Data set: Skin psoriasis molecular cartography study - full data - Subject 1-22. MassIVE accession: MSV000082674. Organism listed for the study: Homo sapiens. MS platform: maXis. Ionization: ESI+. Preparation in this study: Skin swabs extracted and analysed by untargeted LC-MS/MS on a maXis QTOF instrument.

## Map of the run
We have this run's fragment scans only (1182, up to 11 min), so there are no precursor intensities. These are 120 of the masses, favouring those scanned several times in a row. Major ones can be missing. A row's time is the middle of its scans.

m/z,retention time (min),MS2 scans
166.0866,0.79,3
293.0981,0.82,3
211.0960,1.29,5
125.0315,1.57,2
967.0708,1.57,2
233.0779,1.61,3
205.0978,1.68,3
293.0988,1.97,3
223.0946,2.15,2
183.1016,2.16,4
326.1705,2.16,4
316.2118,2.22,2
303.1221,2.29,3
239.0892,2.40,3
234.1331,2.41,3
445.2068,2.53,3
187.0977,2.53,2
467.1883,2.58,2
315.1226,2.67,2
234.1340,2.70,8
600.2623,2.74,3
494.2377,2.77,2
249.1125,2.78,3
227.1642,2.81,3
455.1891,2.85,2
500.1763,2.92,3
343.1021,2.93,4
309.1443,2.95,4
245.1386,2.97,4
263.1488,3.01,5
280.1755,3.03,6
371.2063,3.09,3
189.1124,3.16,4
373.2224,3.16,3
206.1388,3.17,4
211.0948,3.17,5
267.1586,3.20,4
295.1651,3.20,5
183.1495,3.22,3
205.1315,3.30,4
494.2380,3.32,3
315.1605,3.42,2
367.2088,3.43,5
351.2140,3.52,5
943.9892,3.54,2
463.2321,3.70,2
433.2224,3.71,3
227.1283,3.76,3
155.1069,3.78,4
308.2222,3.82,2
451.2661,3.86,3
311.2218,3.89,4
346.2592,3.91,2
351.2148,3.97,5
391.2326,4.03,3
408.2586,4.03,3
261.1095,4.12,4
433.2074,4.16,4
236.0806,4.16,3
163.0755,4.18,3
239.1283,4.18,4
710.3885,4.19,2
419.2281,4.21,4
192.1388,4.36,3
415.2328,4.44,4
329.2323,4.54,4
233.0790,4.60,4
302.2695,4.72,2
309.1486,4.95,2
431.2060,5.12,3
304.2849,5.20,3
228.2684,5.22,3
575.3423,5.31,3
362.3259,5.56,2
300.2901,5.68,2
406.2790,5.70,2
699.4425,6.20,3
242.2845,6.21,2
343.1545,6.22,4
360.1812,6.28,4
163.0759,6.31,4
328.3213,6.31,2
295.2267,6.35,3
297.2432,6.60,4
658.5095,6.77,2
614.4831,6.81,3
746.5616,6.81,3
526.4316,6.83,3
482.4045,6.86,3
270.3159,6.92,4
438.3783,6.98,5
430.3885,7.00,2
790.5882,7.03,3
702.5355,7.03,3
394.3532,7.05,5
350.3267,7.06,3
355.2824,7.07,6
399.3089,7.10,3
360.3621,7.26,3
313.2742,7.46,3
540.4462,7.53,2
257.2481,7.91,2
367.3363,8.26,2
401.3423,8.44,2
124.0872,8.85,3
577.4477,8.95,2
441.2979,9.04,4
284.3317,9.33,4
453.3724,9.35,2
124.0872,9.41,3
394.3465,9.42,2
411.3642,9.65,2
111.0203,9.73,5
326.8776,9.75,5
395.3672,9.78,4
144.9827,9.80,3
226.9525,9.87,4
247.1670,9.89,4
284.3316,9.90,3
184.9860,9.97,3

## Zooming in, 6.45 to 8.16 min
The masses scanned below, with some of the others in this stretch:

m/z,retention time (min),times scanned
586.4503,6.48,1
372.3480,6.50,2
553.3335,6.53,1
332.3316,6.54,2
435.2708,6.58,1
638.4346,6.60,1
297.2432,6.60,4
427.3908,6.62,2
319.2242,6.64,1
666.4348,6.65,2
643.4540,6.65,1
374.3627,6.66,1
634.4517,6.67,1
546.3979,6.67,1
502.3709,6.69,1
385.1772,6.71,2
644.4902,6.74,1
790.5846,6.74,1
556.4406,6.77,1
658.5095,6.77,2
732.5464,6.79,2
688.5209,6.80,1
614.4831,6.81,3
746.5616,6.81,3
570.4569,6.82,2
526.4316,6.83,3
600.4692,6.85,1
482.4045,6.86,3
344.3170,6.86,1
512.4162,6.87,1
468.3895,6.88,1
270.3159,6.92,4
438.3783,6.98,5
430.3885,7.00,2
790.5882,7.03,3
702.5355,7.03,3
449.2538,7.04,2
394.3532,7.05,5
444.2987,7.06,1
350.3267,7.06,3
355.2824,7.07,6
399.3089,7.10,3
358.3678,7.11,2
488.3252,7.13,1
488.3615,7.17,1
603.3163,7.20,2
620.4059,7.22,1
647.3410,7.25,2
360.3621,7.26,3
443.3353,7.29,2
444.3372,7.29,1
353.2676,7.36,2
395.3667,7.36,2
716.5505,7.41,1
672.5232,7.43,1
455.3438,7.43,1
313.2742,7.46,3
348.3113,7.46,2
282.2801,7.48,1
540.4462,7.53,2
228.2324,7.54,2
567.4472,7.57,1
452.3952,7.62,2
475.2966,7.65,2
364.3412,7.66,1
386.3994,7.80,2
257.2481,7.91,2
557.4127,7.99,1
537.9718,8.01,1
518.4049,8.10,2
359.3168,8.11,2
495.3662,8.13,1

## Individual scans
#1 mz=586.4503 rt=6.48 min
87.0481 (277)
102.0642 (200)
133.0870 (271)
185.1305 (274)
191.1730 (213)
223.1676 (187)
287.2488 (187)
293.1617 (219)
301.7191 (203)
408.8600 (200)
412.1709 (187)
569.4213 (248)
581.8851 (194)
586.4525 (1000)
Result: Tentative composition C29H64NO10+. The call may need more than this one scan. Some main peaks are unassigned, so the spectrum may be mixed.

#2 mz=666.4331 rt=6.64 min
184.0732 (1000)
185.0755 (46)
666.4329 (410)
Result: Tentatively the lipid PC 25:1;O2 (C33H64NO10P, [M+H]+).
Fragment ions:
- 184.0732 C5H15NO4P+
- 666.4329 C33H65NO10P+ (precursor)

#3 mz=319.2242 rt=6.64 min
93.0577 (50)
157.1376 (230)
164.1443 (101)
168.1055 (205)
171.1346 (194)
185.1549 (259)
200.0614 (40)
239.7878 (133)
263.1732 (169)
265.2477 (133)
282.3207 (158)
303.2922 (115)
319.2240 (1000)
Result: Ion formula C18H32NaO3+; adduct and structure open. This ion alone may not settle the call.

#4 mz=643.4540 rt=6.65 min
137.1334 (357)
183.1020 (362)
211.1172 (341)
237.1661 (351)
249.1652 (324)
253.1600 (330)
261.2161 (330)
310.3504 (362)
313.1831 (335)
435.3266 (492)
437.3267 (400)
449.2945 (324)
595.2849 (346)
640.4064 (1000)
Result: Low-mass fragments fit 137.1334 C10H17+.

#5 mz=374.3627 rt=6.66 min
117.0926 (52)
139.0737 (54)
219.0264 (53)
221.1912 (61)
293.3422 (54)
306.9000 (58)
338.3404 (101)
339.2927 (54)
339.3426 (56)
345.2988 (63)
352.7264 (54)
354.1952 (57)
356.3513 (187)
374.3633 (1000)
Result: Tentative composition C22H48NO3+.

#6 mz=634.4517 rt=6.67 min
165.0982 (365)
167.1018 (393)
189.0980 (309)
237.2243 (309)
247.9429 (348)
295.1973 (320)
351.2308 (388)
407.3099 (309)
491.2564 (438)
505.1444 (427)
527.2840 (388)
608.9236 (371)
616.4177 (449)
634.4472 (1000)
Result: Tentative composition C33H64NO10+. This scan alone may not settle the call. Some main peaks are unassigned, so the spectrum may be mixed.

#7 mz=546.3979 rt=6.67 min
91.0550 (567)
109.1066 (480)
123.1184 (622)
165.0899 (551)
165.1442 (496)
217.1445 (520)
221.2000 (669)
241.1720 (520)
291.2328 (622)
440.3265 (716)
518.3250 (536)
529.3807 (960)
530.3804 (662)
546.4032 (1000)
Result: Tentative composition C29H56NO8+. This scan alone may not settle the call. Some main peaks are unassigned, so the spectrum may be mixed.

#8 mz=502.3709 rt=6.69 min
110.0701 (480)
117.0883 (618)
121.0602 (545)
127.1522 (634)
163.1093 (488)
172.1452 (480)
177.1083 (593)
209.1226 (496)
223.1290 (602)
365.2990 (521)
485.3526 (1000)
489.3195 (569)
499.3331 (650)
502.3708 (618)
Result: Tentative composition C27H52NO7+. This scan alone may not settle the call. Some main peaks are unassigned, so the spectrum may be mixed.

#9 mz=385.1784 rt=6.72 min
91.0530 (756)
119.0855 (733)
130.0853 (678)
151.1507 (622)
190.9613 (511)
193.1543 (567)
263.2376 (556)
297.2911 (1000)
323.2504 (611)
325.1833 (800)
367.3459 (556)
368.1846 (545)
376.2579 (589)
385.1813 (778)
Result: Tentative composition C26H25O3+. May be an in-source fragment. Some main peaks are unassigned, so the spectrum may be mixed.

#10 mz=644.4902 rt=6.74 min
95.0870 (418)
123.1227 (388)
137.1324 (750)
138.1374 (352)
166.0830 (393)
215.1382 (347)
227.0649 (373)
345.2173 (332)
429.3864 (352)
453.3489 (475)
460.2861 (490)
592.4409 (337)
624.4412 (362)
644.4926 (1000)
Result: Tentative composition C32H70NO11+. This scan alone may not settle the call.

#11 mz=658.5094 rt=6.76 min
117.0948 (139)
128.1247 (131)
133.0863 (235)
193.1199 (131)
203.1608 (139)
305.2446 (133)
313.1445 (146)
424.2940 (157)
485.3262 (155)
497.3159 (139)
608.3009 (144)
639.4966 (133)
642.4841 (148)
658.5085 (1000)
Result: Tentative composition C33H72NO11+. This scan alone may not settle the call.

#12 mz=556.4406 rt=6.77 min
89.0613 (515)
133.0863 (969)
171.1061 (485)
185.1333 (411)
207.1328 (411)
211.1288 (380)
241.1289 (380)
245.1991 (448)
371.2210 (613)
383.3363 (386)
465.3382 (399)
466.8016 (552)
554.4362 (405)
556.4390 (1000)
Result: Tentative composition C28H62NO9+. This scan alone may not settle the call. Some main peaks are unassigned, so the spectrum may be mixed.

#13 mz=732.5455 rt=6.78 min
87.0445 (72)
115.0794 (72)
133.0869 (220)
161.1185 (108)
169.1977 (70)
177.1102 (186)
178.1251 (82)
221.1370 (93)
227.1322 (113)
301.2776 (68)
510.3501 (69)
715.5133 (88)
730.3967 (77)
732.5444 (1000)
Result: Tentative composition C36H78NO13+.

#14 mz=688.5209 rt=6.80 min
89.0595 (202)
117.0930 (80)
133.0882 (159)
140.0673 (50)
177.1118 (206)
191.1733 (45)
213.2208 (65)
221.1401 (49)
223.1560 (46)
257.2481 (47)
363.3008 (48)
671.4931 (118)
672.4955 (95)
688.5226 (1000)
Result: Tentative composition C34H74NO12+. Likely class: Organooxygen compounds.
Fragment ions:
- 89.0595 C4H9O2+
- 177.1118 C8H17O4+
- 213.2208 C14H29O+
- 221.1401 C13H19NO2+•
- 223.1560 C13H21NO2+•
- 257.2481 C16H33O2+
- 671.4931 C34H71O12+ (loss of NH3)
- 688.5226 C34H74NO12+ (precursor)

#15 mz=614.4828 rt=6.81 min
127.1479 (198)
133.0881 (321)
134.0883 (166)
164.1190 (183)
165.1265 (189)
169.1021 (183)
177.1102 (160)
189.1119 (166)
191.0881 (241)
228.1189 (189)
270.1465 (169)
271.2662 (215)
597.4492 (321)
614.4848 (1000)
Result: Tentative composition C31H68NO10+. This scan alone may not settle the call.

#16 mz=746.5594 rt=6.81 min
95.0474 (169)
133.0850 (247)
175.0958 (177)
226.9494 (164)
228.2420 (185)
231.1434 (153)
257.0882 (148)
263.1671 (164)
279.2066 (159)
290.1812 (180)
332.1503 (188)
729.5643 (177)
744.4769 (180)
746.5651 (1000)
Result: Tentative composition C37H80NO13+. This scan alone may not settle the call.

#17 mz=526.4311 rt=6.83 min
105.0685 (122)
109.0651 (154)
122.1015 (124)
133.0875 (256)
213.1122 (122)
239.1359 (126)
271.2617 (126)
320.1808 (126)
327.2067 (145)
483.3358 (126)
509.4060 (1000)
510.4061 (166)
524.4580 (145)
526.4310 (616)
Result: Tentative composition C27H60NO8+. This scan alone may not settle the call.

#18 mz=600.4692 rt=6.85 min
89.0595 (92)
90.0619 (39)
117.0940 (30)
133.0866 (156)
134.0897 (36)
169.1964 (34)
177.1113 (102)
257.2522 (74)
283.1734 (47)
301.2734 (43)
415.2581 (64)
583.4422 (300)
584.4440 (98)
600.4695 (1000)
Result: Tentatively Polidocanol, CCCCCCCCCCCCOCCOCCOCCOCCOCCOCCOCCOCCOCCO or a related isomer (C30H62O10, [M+NH4]+). This scan alone may not settle the call.
Fragment ions:
- 89.0595 C4H9O2+
- 133.0866 C6H13O3+
- 177.1113 C8H17O4+
- 283.1734 C12H27O7+
- 301.2734 C18H37O3+
- 583.4422 C30H63O10+ (loss of NH3)
- 600.4695 C30H66NO10+ (precursor)

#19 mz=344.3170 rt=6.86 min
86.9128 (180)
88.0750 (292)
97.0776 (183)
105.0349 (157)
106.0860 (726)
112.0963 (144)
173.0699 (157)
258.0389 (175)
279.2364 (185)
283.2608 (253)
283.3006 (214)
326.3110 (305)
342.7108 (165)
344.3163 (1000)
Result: Ion formula C20H42NO3+; adduct and structure open.

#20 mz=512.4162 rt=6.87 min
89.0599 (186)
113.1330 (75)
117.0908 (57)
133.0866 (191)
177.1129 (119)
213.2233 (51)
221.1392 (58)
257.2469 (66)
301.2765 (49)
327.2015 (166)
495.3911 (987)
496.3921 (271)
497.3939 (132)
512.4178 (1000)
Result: Tentatively Dodecylheptaglycol, CCCCCCCCCCCCOCCOCCOCCOCCOCCOCCOCCO or a related isomer (C26H54O8, [M+NH4]+).
Fragment ions:
- 89.0599 C4H9O2+
- 113.1330 C8H17+
- 117.0908 C6H13O2+
- 133.0866 C6H13O3+
- 177.1129 C8H17O4+
- 221.1392 C10H21O5+
- 257.2469 C16H33O2+
- 327.2015 C14H31O8+
- 495.3911 C26H55O8+ (loss of NH3)
- 512.4178 C26H58NO8+ (precursor)

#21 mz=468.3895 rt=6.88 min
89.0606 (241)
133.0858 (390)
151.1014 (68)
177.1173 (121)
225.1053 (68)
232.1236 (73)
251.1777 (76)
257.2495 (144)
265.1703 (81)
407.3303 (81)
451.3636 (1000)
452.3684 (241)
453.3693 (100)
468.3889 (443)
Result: Tentatively Hexaethylene glycol monododecyl ether, CCCCCCCCCCCCOCCOCCOCCOCCOCCOCCO or a related isomer (C24H50O7, [M+NH4]+). This scan alone may not settle the call.
Fragment ions:
- 451.3636 C24H51O7+ (loss of NH3)
- 468.3889 C24H54NO7+ (precursor)

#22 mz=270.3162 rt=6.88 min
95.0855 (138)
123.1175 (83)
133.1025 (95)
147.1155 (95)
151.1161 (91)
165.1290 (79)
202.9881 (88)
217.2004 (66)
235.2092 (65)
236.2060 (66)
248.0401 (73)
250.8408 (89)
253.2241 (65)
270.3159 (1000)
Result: Tentative composition C18H40N+.

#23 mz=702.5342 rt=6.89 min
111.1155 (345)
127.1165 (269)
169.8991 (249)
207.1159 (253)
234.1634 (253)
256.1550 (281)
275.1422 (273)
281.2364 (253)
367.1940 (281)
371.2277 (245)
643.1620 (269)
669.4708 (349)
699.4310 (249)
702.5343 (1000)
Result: Tentative composition C35H76NO12+. This scan alone may not settle the call.

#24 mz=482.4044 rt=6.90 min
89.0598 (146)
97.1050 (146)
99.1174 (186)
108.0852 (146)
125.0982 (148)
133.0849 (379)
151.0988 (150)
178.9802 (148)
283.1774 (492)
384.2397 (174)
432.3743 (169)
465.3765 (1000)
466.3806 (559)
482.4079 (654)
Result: Ion formula C25H56NO7+; adduct and structure open. This scan alone may not settle the call.

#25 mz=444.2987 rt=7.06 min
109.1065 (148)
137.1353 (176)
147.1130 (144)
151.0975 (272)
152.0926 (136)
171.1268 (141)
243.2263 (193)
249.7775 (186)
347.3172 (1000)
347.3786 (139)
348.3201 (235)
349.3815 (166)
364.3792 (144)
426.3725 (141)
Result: Tentative composition C20H46NO7S+.

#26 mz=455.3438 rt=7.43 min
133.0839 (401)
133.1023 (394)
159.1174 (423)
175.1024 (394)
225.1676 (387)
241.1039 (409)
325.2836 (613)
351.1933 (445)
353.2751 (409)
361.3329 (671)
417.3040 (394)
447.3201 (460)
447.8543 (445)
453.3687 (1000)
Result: Low-mass fragments fit 159.1174 C12H15+, 133.1023 C10H13+.

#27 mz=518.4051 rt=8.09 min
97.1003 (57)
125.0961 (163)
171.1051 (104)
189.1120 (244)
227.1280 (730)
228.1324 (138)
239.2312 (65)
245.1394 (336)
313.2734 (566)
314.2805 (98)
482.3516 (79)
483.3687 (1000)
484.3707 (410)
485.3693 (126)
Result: Tentative composition C28H56NO7+.
Fragment ions:
- 97.1003 C7H13+
- 125.0961 C8H13O+
- 171.1051 C12H13N+•
- 189.1120 C9H17O4+
- 227.1280 C12H19O4+
- 245.1394 C12H21O5+
- 313.2734 C19H37O3+
- 483.3687 C28H51O6+ (loss of H2O + NH3)

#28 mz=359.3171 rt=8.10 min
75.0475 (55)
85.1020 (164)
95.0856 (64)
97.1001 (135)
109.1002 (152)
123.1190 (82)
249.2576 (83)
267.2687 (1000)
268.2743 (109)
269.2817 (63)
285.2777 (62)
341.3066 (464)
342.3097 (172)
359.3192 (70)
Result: Likely the lipid MG 18:0 (C21H42O4, [M+H]+).
Fragment ions:
- 85.1020 C6H13+
- 95.0856 C7H11+
- 97.1001 C7H13+
- 109.1002 C8H13+
- 249.2576 C18H33+
- 267.2687 C18H35O+ (loss of C3H8O3)
- 269.2817 C18H37O+ (loss of C3H6O3)
- 285.2777 C18H37O2+ (loss of C3H6O2)
- 341.3066 C21H41O3+ (loss of H2O)
- 359.3192 C21H43O4+ (precursor)

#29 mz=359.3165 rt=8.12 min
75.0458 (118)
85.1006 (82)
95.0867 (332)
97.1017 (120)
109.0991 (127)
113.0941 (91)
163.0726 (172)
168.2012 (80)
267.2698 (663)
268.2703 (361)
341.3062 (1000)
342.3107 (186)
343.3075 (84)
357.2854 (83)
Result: Ion formula C21H43O4+; adduct and structure open. This scan alone may not settle the call.
Fragment ions:
- 85.1006 C6H13+
- 97.1017 C7H13+
- 267.2698 C18H35O+ (loss of C3H8O3)
- 341.3062 C21H41O3+ (loss of H2O)

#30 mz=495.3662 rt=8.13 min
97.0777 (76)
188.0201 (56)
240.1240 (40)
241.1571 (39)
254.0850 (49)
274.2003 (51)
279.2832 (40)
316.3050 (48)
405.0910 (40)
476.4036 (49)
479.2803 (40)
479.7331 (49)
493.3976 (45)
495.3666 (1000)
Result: Ion formula C27H52NaO6+; adduct and structure open. This ion alone may not settle the call.

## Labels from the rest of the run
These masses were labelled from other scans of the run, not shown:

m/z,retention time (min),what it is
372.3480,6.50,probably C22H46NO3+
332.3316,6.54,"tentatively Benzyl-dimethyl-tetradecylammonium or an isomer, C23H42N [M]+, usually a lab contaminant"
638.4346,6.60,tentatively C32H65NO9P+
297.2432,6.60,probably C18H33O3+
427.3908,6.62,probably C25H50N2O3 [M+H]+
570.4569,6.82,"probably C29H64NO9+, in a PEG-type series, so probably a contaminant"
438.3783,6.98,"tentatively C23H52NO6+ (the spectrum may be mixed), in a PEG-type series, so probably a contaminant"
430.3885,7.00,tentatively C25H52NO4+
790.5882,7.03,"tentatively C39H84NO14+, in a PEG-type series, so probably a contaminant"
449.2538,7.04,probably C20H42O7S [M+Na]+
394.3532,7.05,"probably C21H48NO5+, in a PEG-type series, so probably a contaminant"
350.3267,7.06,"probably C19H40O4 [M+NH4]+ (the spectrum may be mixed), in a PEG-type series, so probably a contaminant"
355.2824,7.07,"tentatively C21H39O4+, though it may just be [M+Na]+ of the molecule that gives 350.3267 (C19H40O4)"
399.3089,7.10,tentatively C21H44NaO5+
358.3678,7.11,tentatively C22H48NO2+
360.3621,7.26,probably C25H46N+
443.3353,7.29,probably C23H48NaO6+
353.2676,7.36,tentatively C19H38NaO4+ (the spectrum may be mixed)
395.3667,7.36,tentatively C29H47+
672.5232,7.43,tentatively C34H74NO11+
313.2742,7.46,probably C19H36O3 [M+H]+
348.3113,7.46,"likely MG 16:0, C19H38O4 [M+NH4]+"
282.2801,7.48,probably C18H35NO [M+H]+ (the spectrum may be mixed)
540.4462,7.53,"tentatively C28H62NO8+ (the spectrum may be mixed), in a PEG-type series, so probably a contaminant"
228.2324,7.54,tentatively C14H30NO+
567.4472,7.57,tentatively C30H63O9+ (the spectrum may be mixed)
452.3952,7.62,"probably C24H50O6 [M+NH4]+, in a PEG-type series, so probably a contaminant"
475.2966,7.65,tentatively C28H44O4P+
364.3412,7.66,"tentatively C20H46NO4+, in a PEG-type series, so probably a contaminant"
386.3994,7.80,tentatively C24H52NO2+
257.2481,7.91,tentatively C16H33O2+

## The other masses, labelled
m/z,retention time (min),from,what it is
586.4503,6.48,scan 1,tentatively C29H64NO10+ (the spectrum may be mixed)
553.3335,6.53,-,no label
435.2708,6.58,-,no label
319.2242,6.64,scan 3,probably C18H32NaO3+
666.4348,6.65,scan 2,"tentatively PC 25:1;O2, C33H64NO10P [M+H]+"
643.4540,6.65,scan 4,no label
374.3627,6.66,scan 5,tentatively C22H48NO3+
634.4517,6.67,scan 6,tentatively C33H64NO10+ (the spectrum may be mixed)
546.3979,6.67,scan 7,tentatively C29H56NO8+ (the spectrum may be mixed)
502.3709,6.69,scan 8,tentatively C27H52NO7+ (the spectrum may be mixed)
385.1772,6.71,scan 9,tentatively C26H25O3+ (the spectrum may be mixed)
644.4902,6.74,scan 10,tentatively C32H70NO11+
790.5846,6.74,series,"probably a PEG-type polymer or detergent, in a series with steps of C2H4O"
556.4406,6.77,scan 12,"tentatively C28H62NO9+ (the spectrum may be mixed), in a PEG-type series, so probably a contaminant"
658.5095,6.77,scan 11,"tentatively C33H72NO11+, in a PEG-type series, so probably a contaminant"
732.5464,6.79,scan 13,tentatively C36H78NO13+
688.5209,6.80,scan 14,tentatively C34H74NO12+
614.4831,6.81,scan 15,"tentatively C31H68NO10+, in a PEG-type series, so probably a contaminant"
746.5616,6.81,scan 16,"tentatively C37H80NO13+, in a PEG-type series, so probably a contaminant"
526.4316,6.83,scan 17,"tentatively C27H60NO8+, in a PEG-type series, so probably a contaminant"
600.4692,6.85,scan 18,"tentatively Polidocanol or an isomer, C30H62O10 [M+NH4]+, usually a lab contaminant"
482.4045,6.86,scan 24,"probably C25H56NO7+, in a PEG-type series, so probably a contaminant"
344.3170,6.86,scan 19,probably C20H42NO3+
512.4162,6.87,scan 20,"tentatively Dodecylheptaglycol or an isomer, C26H54O8 [M+NH4]+, usually a lab contaminant"
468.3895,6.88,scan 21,"tentatively Hexaethylene glycol monododecyl ether or an isomer, C24H50O7 [M+NH4]+, usually a lab contaminant"
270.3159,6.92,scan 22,tentatively C18H40N+
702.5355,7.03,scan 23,"tentatively C35H76NO12+, in a PEG-type series, so probably a contaminant"
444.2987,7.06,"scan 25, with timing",probably [M+NH4]+ of the molecule that gives 449.2538 (C20H42O7S)
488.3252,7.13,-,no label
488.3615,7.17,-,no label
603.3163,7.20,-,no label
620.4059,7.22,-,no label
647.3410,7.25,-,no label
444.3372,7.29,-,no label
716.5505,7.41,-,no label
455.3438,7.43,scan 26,no label
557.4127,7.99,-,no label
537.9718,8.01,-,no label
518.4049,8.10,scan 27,tentatively C28H56NO7+
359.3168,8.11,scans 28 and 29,"likely MG 18:0, C21H42O4 [M+H]+"
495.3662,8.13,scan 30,probably C27H52NaO6+

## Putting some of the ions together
- At 7.04 min, 2 masses probably come from one molecule, C20H42O7S: 449.2538 [M+Na]+ and 444.2987 [M+NH4]+.